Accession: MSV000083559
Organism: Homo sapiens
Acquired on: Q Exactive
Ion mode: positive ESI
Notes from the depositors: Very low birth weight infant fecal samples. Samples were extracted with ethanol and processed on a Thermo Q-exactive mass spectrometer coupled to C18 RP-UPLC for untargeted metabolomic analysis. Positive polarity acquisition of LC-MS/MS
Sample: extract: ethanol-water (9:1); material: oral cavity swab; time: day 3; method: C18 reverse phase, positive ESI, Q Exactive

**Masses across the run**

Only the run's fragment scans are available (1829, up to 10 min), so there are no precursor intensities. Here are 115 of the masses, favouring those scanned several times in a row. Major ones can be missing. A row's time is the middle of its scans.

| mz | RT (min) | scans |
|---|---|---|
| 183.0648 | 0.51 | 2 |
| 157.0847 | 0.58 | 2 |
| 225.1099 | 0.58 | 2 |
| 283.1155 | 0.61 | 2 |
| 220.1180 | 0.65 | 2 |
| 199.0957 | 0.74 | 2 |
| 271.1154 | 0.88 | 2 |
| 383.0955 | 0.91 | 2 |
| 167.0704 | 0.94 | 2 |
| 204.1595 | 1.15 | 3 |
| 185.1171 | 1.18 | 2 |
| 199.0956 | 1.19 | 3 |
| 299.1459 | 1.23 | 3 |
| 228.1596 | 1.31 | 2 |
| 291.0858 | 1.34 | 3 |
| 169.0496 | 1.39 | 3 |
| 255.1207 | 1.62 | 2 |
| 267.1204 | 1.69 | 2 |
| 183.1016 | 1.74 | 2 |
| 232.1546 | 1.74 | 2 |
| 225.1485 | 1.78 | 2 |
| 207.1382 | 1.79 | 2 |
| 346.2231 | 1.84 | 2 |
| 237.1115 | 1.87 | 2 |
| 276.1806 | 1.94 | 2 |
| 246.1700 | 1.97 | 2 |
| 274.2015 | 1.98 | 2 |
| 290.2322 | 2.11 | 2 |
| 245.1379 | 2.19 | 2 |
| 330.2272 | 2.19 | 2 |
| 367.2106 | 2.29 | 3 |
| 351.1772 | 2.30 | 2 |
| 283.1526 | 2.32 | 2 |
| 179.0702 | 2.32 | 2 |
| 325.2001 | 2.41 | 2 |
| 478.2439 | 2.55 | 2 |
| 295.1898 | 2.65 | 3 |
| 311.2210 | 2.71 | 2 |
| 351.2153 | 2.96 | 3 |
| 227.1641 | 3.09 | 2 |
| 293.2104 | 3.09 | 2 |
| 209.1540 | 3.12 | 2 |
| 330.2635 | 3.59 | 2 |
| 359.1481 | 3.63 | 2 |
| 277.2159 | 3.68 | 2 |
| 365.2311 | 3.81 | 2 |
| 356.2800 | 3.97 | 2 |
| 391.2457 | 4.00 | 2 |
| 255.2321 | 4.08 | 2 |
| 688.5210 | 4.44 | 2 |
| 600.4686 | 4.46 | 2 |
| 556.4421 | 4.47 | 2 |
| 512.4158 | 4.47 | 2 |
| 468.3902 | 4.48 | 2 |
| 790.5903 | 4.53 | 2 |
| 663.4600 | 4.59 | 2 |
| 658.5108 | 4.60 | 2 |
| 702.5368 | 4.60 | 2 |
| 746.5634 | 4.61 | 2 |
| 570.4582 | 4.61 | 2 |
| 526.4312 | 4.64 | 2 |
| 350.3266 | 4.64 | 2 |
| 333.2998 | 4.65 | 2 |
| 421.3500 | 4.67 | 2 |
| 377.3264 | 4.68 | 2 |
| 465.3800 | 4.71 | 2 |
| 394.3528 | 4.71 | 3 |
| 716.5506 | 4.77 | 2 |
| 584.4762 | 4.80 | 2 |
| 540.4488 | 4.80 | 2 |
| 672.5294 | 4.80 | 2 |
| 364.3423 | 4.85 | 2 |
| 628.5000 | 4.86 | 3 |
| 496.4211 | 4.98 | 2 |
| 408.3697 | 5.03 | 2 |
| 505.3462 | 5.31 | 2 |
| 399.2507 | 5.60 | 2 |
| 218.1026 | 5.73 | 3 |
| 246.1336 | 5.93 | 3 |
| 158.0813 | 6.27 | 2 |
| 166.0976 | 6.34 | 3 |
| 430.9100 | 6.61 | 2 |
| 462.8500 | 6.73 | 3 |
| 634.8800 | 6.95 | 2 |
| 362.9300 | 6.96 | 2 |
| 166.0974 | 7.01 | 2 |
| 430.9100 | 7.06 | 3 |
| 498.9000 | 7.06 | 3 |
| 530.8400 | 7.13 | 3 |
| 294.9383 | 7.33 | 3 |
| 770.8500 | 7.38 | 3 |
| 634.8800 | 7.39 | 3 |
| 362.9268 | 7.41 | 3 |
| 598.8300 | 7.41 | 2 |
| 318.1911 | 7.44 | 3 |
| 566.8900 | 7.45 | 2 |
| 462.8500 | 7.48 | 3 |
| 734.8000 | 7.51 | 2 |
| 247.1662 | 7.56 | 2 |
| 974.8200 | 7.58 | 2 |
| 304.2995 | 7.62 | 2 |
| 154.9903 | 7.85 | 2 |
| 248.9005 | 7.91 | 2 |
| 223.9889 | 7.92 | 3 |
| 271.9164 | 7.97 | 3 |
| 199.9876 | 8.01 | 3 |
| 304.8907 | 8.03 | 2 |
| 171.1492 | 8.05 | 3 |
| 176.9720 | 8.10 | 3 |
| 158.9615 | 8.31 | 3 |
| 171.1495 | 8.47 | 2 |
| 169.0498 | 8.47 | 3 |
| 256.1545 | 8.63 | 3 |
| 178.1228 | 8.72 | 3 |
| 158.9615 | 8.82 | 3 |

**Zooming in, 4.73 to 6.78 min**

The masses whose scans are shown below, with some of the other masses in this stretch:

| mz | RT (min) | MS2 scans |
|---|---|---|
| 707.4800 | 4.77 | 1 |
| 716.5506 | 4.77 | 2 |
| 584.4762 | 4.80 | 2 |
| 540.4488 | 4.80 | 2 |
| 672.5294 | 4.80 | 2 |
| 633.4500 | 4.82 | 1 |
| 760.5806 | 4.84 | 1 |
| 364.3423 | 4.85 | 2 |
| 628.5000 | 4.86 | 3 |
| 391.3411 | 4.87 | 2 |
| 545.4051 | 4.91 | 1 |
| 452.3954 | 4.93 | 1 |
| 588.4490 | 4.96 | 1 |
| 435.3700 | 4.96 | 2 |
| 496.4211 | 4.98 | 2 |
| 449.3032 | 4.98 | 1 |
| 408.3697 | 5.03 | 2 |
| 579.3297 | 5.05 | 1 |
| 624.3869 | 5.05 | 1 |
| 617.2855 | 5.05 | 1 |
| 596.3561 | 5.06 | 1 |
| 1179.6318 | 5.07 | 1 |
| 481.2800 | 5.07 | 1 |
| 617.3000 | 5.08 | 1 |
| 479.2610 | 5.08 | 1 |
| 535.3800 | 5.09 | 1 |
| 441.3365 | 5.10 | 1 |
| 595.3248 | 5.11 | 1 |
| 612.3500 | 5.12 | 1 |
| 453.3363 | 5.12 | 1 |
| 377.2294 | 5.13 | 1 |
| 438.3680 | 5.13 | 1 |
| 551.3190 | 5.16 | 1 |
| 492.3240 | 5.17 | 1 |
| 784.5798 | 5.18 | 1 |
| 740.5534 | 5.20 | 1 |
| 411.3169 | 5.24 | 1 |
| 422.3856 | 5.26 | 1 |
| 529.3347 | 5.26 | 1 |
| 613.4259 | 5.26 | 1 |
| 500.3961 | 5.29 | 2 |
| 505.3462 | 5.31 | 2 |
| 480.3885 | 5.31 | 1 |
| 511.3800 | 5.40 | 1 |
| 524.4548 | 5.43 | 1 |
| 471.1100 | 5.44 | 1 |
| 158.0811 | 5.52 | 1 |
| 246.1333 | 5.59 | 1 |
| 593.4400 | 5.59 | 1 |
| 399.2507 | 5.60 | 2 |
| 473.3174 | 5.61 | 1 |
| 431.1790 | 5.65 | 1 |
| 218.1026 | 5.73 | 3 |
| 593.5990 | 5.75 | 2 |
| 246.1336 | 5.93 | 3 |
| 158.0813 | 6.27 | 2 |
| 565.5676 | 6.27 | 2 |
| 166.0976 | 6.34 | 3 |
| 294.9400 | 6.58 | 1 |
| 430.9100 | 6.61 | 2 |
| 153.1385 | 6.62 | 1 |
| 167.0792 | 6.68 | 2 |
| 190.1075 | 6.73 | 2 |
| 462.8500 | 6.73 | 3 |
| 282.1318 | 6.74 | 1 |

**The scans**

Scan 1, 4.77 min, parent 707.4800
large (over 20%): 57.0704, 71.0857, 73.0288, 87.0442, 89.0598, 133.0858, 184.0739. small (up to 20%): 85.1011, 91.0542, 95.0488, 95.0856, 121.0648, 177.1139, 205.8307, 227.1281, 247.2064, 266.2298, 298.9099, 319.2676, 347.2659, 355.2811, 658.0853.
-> By mass alone: 133.0858 C6H13O3+, 121.0648 C8H9O+, 95.0856 C7H11+, 91.0542 C7H7+, 89.0598 C4H9O2+, 87.0442 C4H7O2+, 85.1011 C6H13+, 73.0288 C3H5O2+, 71.0857 C5H11+, 57.0704 C4H9+. Often a marker: 133.0858 (polyethylene glycol unit), 89.0598 (polyethylene glycol unit); isomers are possible. No formula scored well. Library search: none.

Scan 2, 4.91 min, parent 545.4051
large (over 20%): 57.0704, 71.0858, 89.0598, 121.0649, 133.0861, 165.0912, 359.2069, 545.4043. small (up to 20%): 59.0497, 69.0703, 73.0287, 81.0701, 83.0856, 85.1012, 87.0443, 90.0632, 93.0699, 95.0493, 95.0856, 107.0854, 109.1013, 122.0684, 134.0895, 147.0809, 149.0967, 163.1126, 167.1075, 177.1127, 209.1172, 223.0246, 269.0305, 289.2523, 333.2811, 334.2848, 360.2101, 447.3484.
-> Best formula C30H56O8 as [M+H]+; not identified further.
Assigned peaks: 545.4043: precursor | 447.3484: C28H47O4+ | 359.2069: C18H31O7+ | 289.2523: C20H33O+ | 209.1172: C12H17O3+ | 167.1075: C10H15O2+ | 165.0912: C10H13O2+ | 163.1126: C11H15O+ | 149.0967: C10H13O+ | 147.0809: C10H11O+ | 121.0649: C8H9O+ | 109.1013: C8H13+ | 95.0856: C7H11+ | 93.0699: C7H9+ | 87.0443: C4H7O2+ | 85.1012: C6H13+ | 81.0701: C6H9+ | 73.0287: C3H5O2+ | 71.0858: C5H11+ | 57.0704: C4H9+

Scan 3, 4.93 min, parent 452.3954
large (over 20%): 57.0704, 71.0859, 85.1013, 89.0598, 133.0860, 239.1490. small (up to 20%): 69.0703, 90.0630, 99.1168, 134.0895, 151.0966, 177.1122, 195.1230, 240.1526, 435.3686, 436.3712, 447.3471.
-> [M+NH4]+ of C24H50O6; a weak lead is CCCCCCCCCCCCCCOCCOCCOCCOCCOCCO or something close to it. Class: Organooxygen compounds.
Assigned peaks: 435.3686: C24H51O6+ (NH3 lost) | 239.1490: C10H23O6+ | 151.0966: C6H15O4+ | 85.1013: C6H13+ | 71.0859: C5H11+ | 57.0704: C4H9+

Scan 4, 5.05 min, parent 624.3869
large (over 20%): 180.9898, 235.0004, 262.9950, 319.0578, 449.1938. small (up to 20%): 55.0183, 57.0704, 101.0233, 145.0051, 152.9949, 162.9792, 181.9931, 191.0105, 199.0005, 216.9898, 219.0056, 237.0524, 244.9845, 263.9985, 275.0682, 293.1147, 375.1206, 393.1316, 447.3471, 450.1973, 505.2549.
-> Best ion formula, uncertain: C30H59NO10P+.
Assigned peaks: 319.0578: C12H16O8P+ | 293.1147: C12H22O6P+ | 262.9950: C8H8O8P+ | 244.9845: C8H6O7P+ | 237.0524: C8H14O6P+ | 235.0004: C7H8O7P+ | 219.0056: C7H8O6P+ | 216.9898: C7H6O6P+ | 191.0105: C6H8O5P+ | 180.9898: C4H6O6P+ | 162.9792: C4H4O5P+ | 152.9949: C3H6O5P+ | 145.0051: C5H6O3P+ | 57.0704: C4H9+

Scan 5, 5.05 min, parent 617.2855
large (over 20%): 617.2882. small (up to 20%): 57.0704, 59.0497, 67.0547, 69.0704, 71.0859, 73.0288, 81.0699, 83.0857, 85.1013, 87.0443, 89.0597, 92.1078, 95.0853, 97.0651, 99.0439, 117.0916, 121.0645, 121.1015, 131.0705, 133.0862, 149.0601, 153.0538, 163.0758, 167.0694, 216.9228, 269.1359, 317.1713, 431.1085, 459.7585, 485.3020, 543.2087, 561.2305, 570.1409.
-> C28H51KO10P+; most likely C28H51O10P as [M+K]+. No structure assigned. This ion alone may not settle the call.
Assigned peaks: 617.2882: precursor | 485.3020: C26H46O6P+ | 167.0694: C9H11O3+ | 163.0758: C10H11O2+ | 153.0538: C8H9O3+ | 149.0601: C9H9O2+ | 133.0862: C6H13O3+ | 131.0705: C6H11O3+ | 121.1015: C9H13+ | 121.0645: C8H9O+ | 117.0916: C6H13O2+ | 99.0439: C5H7O2+ | 97.0651: C6H9O+ | 95.0853: C7H11+ | 89.0597: C4H9O2+ | 87.0443: C4H7O2+ | 85.1013: C6H13+ | 83.0857: C6H11+ | 81.0699: C6H9+ | 73.0288: C3H5O2+ | 71.0859: C5H11+ | 69.0704: C5H9+ | 67.0547: C5H7+ | 59.0497: C3H7O+ | 57.0704: C4H9+

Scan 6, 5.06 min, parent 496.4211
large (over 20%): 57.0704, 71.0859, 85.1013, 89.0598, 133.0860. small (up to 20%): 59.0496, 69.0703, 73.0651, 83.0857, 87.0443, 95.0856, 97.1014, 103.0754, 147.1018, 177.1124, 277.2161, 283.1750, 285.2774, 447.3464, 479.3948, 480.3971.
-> [M+NH4]+ of C26H54O7; a weak lead is 3,6,9,12,15,18-Hexaoxadotriacontan-1-ol, CCCCCCCCCCCCCCOCCOCCOCCOCCOCCOCCO or something close to it. Class: Organooxygen compounds.
Assigned peaks: 479.3948: C26H55O7+ (NH3 lost) | 283.1750: C12H27O7+ | 103.0754: C5H11O2+ | 97.1014: C7H13+ | 87.0443: C4H7O2+ | 85.1013: C6H13+ | 83.0857: C6H11+ | 73.0651: C4H9O+ | 71.0859: C5H11+ | 59.0496: C3H7O+ | 57.0704: C4H9+

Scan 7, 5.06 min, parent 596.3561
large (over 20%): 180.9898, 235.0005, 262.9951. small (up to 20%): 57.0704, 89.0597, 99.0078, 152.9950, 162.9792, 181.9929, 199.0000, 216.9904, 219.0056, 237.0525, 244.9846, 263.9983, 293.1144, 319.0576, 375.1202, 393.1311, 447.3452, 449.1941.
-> Comes out with scan 5, and the two masses fit one molecule, C28H51O10P, as [M+K]+ there and [M+NH4]+ here. That would make the ion C28H55NO10P+.
Possible structures for C28H51O10P [M+NH4]+ (probability): CCCCOC(=O)CC(C(=O)OCCCC)P(=O)(OCCCC)C(CC(=O)OCCCC)C(=O)OCCCC (in silico) (0.16) | other (0.84)
Assigned peaks: 319.0576: C12H16O8P+ | 293.1144: C12H22O6P+ | 262.9951: C8H8O8P+ | 244.9846: C8H6O7P+ | 237.0525: C8H14O6P+ | 235.0005: C7H8O7P+ | 219.0056: C7H8O6P+ | 216.9904: C7H6O6P+ | 180.9898: C4H6O6P+ | 162.9792: C4H4O5P+ | 152.9950: C3H6O5P+ | 99.0078: C4H3O3+ | 89.0597: C4H9O2+ | 57.0704: C4H9+

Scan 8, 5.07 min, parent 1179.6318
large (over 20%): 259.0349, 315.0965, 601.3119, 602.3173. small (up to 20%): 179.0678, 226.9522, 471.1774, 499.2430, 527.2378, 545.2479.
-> Appears at about the same time as scan 5, and together they fit one molecule, C28H51O10P, as [M+K]+ there and [2M+Na]+ here. The ion is then C56H102NaO20P2+.

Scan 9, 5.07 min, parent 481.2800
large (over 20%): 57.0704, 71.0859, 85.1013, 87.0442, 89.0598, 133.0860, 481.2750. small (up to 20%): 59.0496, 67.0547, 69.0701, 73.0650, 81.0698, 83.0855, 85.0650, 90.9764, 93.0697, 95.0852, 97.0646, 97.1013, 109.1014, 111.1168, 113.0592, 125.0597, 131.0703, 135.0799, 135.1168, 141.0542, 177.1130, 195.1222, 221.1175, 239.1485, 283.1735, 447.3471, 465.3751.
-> C24H42NaO8+; most likely C24H42O8 as [M+Na]+. No structure assigned. Class: Carboxylic acids and derivatives. This ion alone may not settle the call.
Assigned peaks: 481.2750: precursor | 239.1485: C10H23O6+ | 195.1222: C8H19O5+ | 177.1130: C8H17O4+ | 141.0542: C7H9O3+ | 133.0860: C6H13O3+ | 131.0703: C6H11O3+ | 113.0592: C6H9O2+ | 95.0852: C7H11+ | 89.0598: C4H9O2+ | 87.0442: C4H7O2+ | 85.1013: C6H13+ | 83.0855: C6H11+ | 81.0698: C6H9+ | 73.0650: C4H9O+ | 71.0859: C5H11+ | 69.0701: C5H9+ | 59.0496: C3H7O+ | 57.0704: C4H9+

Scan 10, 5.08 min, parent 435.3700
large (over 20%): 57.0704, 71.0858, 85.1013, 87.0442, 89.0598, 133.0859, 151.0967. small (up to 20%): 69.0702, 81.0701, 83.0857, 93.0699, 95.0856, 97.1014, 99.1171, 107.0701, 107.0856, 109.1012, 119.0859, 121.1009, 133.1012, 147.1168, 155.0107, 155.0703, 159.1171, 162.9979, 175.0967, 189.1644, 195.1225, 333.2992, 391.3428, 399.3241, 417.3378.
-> Appears at about the same time as scan 3, and the two masses fit one molecule, C24H50O6, as [M+NH4]+ there and [M+H]+ here. That would make the ion C24H51O6+.
Possible structures for C24H50O6 [M+H]+ (probability): CCCCCCCCCCCCCCOCCOCCOCCOCCOCCO (0.43) | other (0.57)
Assigned peaks: 391.3428: C22H47O5+ (C2H4O lost) | 333.2992: C19H41O4+ | 195.1225: C8H19O5+ | 189.1644: C14H21+ | 175.0967: C8H15O4+ | 159.1171: C12H15+ | 155.0703: C8H11O3+ | 151.0967: C6H15O4+ | 147.1168: C11H15+ | 133.1012: C10H13+ | 121.1009: C9H13+ | 119.0859: C9H11+ | 109.1012: C8H13+ | 107.0856: C8H11+ | 97.1014: C7H13+ | 95.0856: C7H11+ | 93.0699: C7H9+ | 87.0442: C4H7O2+ | 85.1013: C6H13+ | 83.0857: C6H11+ | 81.0701: C6H9+ | 71.0858: C5H11+ | 69.0702: C5H9+ | 57.0704: C4H9+

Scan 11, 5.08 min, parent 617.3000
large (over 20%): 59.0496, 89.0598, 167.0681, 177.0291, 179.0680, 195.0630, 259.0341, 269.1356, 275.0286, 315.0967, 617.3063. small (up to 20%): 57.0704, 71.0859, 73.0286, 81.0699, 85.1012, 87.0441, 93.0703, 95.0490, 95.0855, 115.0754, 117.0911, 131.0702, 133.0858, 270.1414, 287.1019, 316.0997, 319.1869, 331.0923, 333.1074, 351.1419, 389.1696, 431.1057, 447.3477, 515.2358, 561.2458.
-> By mass alone: 133.0858 C6H13O3+, 131.0702 C6H11O3+, 117.0911 C6H13O2+, 115.0754 C6H11O2+, 95.0855 C7H11+, 93.0703 C7H9+, 89.0598 C4H9O2+, 87.0441 C4H7O2+, 85.1012 C6H13+, 81.0699 C6H9+, 73.0286 C3H5O2+, 71.0859 C5H11+, 59.0496 C3H7O+, 57.0704 C4H9+. Often a marker: 133.0858 (polyethylene glycol unit), 89.0598 (polyethylene glycol unit); isomers are possible. No formula scored well. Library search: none.

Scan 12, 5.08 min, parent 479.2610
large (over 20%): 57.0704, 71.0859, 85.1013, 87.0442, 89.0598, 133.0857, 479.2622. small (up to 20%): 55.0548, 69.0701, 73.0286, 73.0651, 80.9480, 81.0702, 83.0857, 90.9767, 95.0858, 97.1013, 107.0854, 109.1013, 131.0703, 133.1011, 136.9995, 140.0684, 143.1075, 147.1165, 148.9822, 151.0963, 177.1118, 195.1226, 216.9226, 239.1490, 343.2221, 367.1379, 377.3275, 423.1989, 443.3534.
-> C24H40NaO8+; most likely C24H40O8 as [M+Na]+. No structure assigned. This ion alone may not settle the call.
Assigned peaks: 479.2622: precursor | 423.1989: C20H32NaO8+ (C4H8 lost) | 367.1379: C16H24NaO8+ | 239.1490: C10H23O6+ | 195.1226: C8H19O5+ | 133.1011: C10H13+ | 133.0857: C6H13O3+ | 131.0703: C6H11O3+ | 97.1013: C7H13+ | 95.0858: C7H11+ | 89.0598: C4H9O2+ | 87.0442: C4H7O2+ | 85.1013: C6H13+ | 81.0702: C6H9+ | 73.0651: C4H9O+ | 73.0286: C3H5O2+ | 71.0859: C5H11+ | 69.0701: C5H9+ | 57.0704: C4H9+ | 55.0548: C4H7+

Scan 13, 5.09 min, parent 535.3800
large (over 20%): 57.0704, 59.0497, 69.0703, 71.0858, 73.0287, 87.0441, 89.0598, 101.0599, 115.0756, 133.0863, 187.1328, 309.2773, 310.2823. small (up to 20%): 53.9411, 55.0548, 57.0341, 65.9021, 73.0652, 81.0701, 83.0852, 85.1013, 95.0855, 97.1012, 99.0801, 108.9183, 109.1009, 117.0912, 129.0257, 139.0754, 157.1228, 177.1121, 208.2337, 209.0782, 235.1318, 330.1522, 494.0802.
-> By mass alone: 157.1228 C9H17O2+, 133.0863 C6H13O3+, 117.0912 C6H13O2+, 115.0756 C6H11O2+, 109.1009 C8H13+, 101.0599 C5H9O2+, 97.1012 C7H13+, 95.0855 C7H11+, 89.0598 C4H9O2+, 87.0441 C4H7O2+, 85.1013 C6H13+, 83.0852 C6H11+, 81.0701 C6H9+, 73.0652 C4H9O+, 73.0287 C3H5O2+, 71.0858 C5H11+, 69.0703 C5H9+, 59.0497 C3H7O+, 57.0704 C4H9+, 57.0341 C3H5O+, 55.0548 C4H7+. Often a marker: 133.0863 (polyethylene glycol unit), 89.0598 (polyethylene glycol unit); isomers are possible. No formula scored well. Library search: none.

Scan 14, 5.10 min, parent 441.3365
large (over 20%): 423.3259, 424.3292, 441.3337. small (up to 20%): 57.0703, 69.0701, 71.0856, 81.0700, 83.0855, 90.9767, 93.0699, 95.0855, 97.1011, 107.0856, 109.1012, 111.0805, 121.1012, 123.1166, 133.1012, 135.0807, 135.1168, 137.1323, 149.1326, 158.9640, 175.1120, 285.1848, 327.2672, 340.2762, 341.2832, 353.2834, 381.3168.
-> C29H45O3+; most likely C29H44O3 as [M+H]+. No structure assigned.
Assigned peaks: 441.3337: precursor | 423.3259: C29H43O2+ (H2O lost) | 341.2832: C24H37O+ | 285.1848: C19H25O2+ | 175.1120: C12H15O+ | 137.1323: C10H17+ | 133.1012: C10H13+ | 123.1166: C9H15+ | 121.1012: C9H13+ | 109.1012: C8H13+ | 107.0856: C8H11+ | 95.0855: C7H11+ | 83.0855: C6H11+ | 81.0700: C6H9+ | 69.0701: C5H9+ | 57.0703: C4H9+

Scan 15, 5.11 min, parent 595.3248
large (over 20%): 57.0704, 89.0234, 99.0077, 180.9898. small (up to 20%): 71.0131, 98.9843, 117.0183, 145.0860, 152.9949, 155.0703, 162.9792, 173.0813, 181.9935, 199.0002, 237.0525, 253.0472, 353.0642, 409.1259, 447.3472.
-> Best ion formula, uncertain: C28H52O11P+.
Assigned peaks: 409.1259: C16H26O10P+ | 253.0472: C8H14O7P+ | 237.0525: C8H14O6P+ | 199.0002: C4H8O7P+ | 180.9898: C4H6O6P+ | 173.0813: C8H13O4+ | 162.9792: C4H4O5P+ | 155.0703: C8H11O3+ | 152.9949: C3H6O5P+ | 145.0860: C7H13O3+ | 117.0183: C4H5O4+ | 99.0077: C4H3O3+ | 98.9843: H4O4P+ | 89.0234: C3H5O3+ | 71.0131: C3H3O2+ | 57.0704: C4H9+

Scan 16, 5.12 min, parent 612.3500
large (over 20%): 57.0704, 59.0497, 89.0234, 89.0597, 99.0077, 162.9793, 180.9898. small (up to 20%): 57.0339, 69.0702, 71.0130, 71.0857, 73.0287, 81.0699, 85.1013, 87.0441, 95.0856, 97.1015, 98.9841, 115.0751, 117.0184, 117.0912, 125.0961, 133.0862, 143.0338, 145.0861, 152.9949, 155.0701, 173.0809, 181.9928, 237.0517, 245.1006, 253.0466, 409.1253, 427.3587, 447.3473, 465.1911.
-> Candidate ion formulas, none certain: C28H55NO11P+ 0.58. The first would be C28H54NO11P as [M+H]+. If C28H55NO11P+: fragments: 253.0466 C8H14O7P+, 237.0517 C8H14O6P+, 180.9898 C4H6O6P+, 173.0809 C8H13O4+, 162.9793 C4H4O5P+, 155.0701 C8H11O3+, 152.9949 C3H6O5P+, 133.0862 C6H13O3+, 117.0912 C6H13O2+, 117.0184 C4H5O4+, 115.0751 C6H11O2+, 99.0077 C4H3O3+, 98.9841 H4O4P+, 97.1015 C7H13+, 95.0856 C7H11+, 89.0597 C4H9O2+, 89.0234 C3H5O3+, 87.0441 C4H7O2+, 85.1013 C6H13+, 81.0699 C6H9+, 73.0287 C3H5O2+, 71.0857 C5H11+, 71.0130 C3H3O2+, 59.0497 C3H7O+, 57.0704 C4H9+. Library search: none.

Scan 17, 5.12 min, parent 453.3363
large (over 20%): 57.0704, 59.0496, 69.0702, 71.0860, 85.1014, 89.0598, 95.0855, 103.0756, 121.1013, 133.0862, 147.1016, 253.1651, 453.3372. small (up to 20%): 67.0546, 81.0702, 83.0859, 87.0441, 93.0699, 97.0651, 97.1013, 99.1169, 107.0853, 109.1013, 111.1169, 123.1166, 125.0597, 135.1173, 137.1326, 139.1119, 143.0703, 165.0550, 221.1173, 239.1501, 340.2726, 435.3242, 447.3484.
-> The ion is C30H45O3+. This scan alone may not settle the call.
Assigned peaks: 453.3372: precursor | 435.3242: C30H43O2+ (H2O lost) | 221.1173: C13H17O3+ | 165.0550: C9H9O3+ | 147.1016: C7H15O3+ | 143.0703: C7H11O3+ | 139.1119: C9H15O+ | 137.1326: C10H17+ | 135.1173: C10H15+ | 125.0597: C7H9O2+ | 123.1166: C9H15+ | 121.1013: C9H13+ | 111.1169: C8H15+ | 109.1013: C8H13+ | 107.0853: C8H11+ | 103.0756: C5H11O2+ | 99.1169: C7H15+ | 97.1013: C7H13+ | 97.0651: C6H9O+ | 95.0855: C7H11+ | 93.0699: C7H9+ | 87.0441: C4H7O2+ | 85.1014: C6H13+ | 83.0859: C6H11+ | 81.0702: C6H9+ | 71.0860: C5H11+ | 69.0702: C5H9+ | 67.0546: C5H7+ | 59.0496: C3H7O+ | 57.0704: C4H9+

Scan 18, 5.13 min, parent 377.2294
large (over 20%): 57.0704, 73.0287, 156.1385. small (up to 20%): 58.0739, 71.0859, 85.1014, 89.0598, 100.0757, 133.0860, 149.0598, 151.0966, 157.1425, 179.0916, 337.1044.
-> By mass alone: 156.1385 C9H18NO+, 100.0757 C5H10NO+, 89.0598 C4H9O2+, 85.1014 C6H13+, 73.0287 C3H5O2+, 71.0859 C5H11+, 57.0704 C4H9+. Often a marker: 89.0598 (polyethylene glycol unit); isomers are possible. Candidate ion formulas, none certain: C17H33N2O7+ 0.20. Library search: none.

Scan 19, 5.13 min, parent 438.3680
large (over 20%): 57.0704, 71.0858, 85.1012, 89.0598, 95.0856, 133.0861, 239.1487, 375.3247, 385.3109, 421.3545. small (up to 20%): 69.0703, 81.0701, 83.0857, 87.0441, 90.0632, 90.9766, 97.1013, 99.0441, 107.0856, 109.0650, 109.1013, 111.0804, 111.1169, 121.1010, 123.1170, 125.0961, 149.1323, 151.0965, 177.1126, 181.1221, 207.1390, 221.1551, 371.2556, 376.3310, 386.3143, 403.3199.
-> By mass alone: 133.0861 C6H13O3+, 125.0961 C8H13O+, 123.1170 C9H15+, 121.1010 C9H13+, 109.1013 C8H13+, 107.0856 C8H11+, 99.0441 C5H7O2+, 97.1013 C7H13+, 95.0856 C7H11+, 89.0598 C4H9O2+, 87.0441 C4H7O2+, 85.1012 C6H13+, 83.0857 C6H11+, 81.0701 C6H9+, 71.0858 C5H11+, 69.0703 C5H9+, 57.0704 C4H9+. Often a marker: 133.0861 (polyethylene glycol unit), 89.0598 (polyethylene glycol unit); isomers are possible. No formula scored well. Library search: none.

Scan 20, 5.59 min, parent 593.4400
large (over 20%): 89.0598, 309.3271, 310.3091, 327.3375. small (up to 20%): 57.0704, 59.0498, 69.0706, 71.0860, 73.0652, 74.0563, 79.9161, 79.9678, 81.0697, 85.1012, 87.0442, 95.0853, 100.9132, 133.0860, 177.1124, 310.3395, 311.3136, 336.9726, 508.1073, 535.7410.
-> By mass alone: 133.0860 C6H13O3+, 89.0598 C4H9O2+, 87.0442 C4H7O2+, 71.0860 C5H11+, 59.0498 C3H7O+, 57.0704 C4H9+. Often a marker: 89.0598 (polyethylene glycol unit); isomers are possible. No formula scored well. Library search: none.

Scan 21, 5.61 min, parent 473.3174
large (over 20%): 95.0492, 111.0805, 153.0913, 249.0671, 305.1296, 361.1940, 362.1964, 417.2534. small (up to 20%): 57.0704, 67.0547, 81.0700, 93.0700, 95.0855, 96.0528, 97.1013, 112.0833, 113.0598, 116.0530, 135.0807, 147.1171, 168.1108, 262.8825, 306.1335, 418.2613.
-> Best ion formula, uncertain: C29H46O3P+. This scan alone may not settle the call.

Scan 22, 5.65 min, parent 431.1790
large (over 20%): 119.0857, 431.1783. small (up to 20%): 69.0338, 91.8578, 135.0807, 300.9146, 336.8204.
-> By mass alone: 135.0807 C9H11O+, 119.0857 C9H11+, 69.0338 C4H5O+. Candidate ion formulas, none certain: C26H27N2O2S+ 0.17. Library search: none.

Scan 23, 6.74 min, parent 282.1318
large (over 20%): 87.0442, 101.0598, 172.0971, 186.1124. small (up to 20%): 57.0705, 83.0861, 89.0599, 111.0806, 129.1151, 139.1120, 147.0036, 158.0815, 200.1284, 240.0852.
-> Precursor loses C3H6 to 240.0852. By mass alone: 172.0971 C8H14NO3+, 158.0815 C7H12NO3+, 139.1120 C9H15O+, 111.0806 C7H11O+, 101.0598 C5H9O2+, 89.0599 C4H9O2+, 87.0442 C4H7O2+, 83.0861 C6H11+, 57.0705 C4H9+. No formula scored well. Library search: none.

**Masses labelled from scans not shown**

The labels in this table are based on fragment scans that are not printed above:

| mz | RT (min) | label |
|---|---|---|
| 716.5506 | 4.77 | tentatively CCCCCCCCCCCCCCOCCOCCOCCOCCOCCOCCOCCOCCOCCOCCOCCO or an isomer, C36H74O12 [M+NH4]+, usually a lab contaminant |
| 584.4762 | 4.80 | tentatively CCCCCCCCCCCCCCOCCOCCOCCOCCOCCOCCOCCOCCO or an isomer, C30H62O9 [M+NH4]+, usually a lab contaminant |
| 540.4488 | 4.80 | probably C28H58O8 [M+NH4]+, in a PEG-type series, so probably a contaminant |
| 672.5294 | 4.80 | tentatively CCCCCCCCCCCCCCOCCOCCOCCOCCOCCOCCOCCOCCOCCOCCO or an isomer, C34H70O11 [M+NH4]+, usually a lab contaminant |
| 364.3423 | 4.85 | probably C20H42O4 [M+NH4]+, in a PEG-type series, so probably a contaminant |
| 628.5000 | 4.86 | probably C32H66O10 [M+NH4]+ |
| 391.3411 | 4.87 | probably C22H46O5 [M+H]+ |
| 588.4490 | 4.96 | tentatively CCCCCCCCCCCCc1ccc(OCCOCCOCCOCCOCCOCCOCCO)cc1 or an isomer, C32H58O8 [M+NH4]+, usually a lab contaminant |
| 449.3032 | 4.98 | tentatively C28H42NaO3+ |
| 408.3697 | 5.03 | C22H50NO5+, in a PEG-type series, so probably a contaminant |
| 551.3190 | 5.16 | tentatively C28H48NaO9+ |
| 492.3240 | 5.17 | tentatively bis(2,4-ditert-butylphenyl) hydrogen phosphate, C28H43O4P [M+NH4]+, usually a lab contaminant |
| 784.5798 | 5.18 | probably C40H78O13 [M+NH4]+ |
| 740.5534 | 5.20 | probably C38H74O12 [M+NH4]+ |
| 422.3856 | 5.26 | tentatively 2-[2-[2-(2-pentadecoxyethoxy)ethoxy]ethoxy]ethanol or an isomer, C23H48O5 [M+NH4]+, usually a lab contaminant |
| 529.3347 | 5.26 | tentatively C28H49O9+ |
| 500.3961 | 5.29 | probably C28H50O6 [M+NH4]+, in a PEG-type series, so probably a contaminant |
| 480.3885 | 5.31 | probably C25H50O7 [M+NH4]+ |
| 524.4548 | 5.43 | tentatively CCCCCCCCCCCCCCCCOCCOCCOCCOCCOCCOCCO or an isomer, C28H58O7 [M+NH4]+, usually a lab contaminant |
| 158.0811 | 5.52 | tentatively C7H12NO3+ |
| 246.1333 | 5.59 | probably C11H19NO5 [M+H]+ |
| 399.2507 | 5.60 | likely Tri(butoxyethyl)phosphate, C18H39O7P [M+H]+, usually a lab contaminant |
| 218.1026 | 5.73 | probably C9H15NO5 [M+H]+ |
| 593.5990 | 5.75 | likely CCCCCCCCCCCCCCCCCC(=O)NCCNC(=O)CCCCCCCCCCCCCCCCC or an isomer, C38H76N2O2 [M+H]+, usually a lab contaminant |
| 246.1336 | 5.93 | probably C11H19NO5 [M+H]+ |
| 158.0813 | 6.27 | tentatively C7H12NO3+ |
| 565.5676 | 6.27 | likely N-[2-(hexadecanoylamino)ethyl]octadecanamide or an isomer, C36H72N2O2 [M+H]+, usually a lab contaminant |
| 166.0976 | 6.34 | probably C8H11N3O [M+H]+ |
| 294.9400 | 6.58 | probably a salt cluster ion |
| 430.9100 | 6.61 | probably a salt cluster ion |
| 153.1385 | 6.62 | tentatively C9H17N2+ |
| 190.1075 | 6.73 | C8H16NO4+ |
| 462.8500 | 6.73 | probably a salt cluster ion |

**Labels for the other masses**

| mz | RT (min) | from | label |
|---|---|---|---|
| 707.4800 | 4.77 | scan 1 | unknown |
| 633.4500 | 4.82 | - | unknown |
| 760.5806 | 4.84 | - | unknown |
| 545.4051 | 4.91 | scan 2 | probably C30H56O8 [M+H]+ |
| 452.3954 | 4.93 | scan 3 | tentatively CCCCCCCCCCCCCCOCCOCCOCCOCCOCCO or an isomer, C24H50O6 [M+NH4]+, usually a lab contaminant |
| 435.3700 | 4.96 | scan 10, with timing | probably [M+H]+ of the molecule that gives 452.3954 (tentatively CCCCCCCCCCCCCCOCCOCCOCCOCCOCCO or an isomer), usually a lab contaminant |
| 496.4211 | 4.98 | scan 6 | tentatively 3,6,9,12,15,18-Hexaoxadotriacontan-1-ol or an isomer, C26H54O7 [M+NH4]+, usually a lab contaminant |
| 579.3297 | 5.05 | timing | probably [M+H]+ of the molecule that gives 596.3561 (C28H51O10P) |
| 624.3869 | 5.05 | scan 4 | tentatively C30H59NO10P+ |
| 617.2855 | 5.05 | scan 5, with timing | probably [M+K]+ of the molecule that gives 596.3561 (C28H51O10P) |
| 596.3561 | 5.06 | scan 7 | probably C28H51O10P [M+NH4]+ |
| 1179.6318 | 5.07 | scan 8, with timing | probably [2M+Na]+ of the molecule that gives 596.3561 (C28H51O10P) |
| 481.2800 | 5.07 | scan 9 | probably C24H42O8 [M+Na]+ |
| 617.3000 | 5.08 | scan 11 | unknown |
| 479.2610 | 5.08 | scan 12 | probably C24H40O8 [M+Na]+ |
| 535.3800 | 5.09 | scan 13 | unknown |
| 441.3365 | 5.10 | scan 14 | probably C29H44O3 [M+H]+ |
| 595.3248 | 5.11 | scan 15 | tentatively C28H52O11P+ |
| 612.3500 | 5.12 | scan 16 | unknown |
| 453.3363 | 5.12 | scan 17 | probably C30H45O3+ |
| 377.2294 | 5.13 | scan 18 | unknown |
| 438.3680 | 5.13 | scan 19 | unknown |
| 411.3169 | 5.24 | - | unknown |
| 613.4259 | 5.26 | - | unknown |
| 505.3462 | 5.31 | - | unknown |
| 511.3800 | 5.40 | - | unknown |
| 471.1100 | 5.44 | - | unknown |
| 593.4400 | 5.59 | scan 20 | unknown |
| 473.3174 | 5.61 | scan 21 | tentatively C29H46O3P+ |
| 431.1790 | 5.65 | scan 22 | unknown |
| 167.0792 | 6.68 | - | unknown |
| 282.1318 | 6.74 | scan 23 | unknown |

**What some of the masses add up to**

- At 4.93 min, 2 masses probably come from one molecule, tentatively CCCCCCCCCCCCCCOCCOCCOCCOCCOCCO or an isomer (C24H50O6), usually a lab contaminant: 452.3954 [M+NH4]+ and 435.3700 [M+H]+.
- At 5.06 min, 4 masses probably come from one molecule, C28H51O10P: 596.3561 [M+NH4]+, 579.3297 [M+H]+, 617.2855 [M+K]+ and 1179.6318 [2M+Na]+.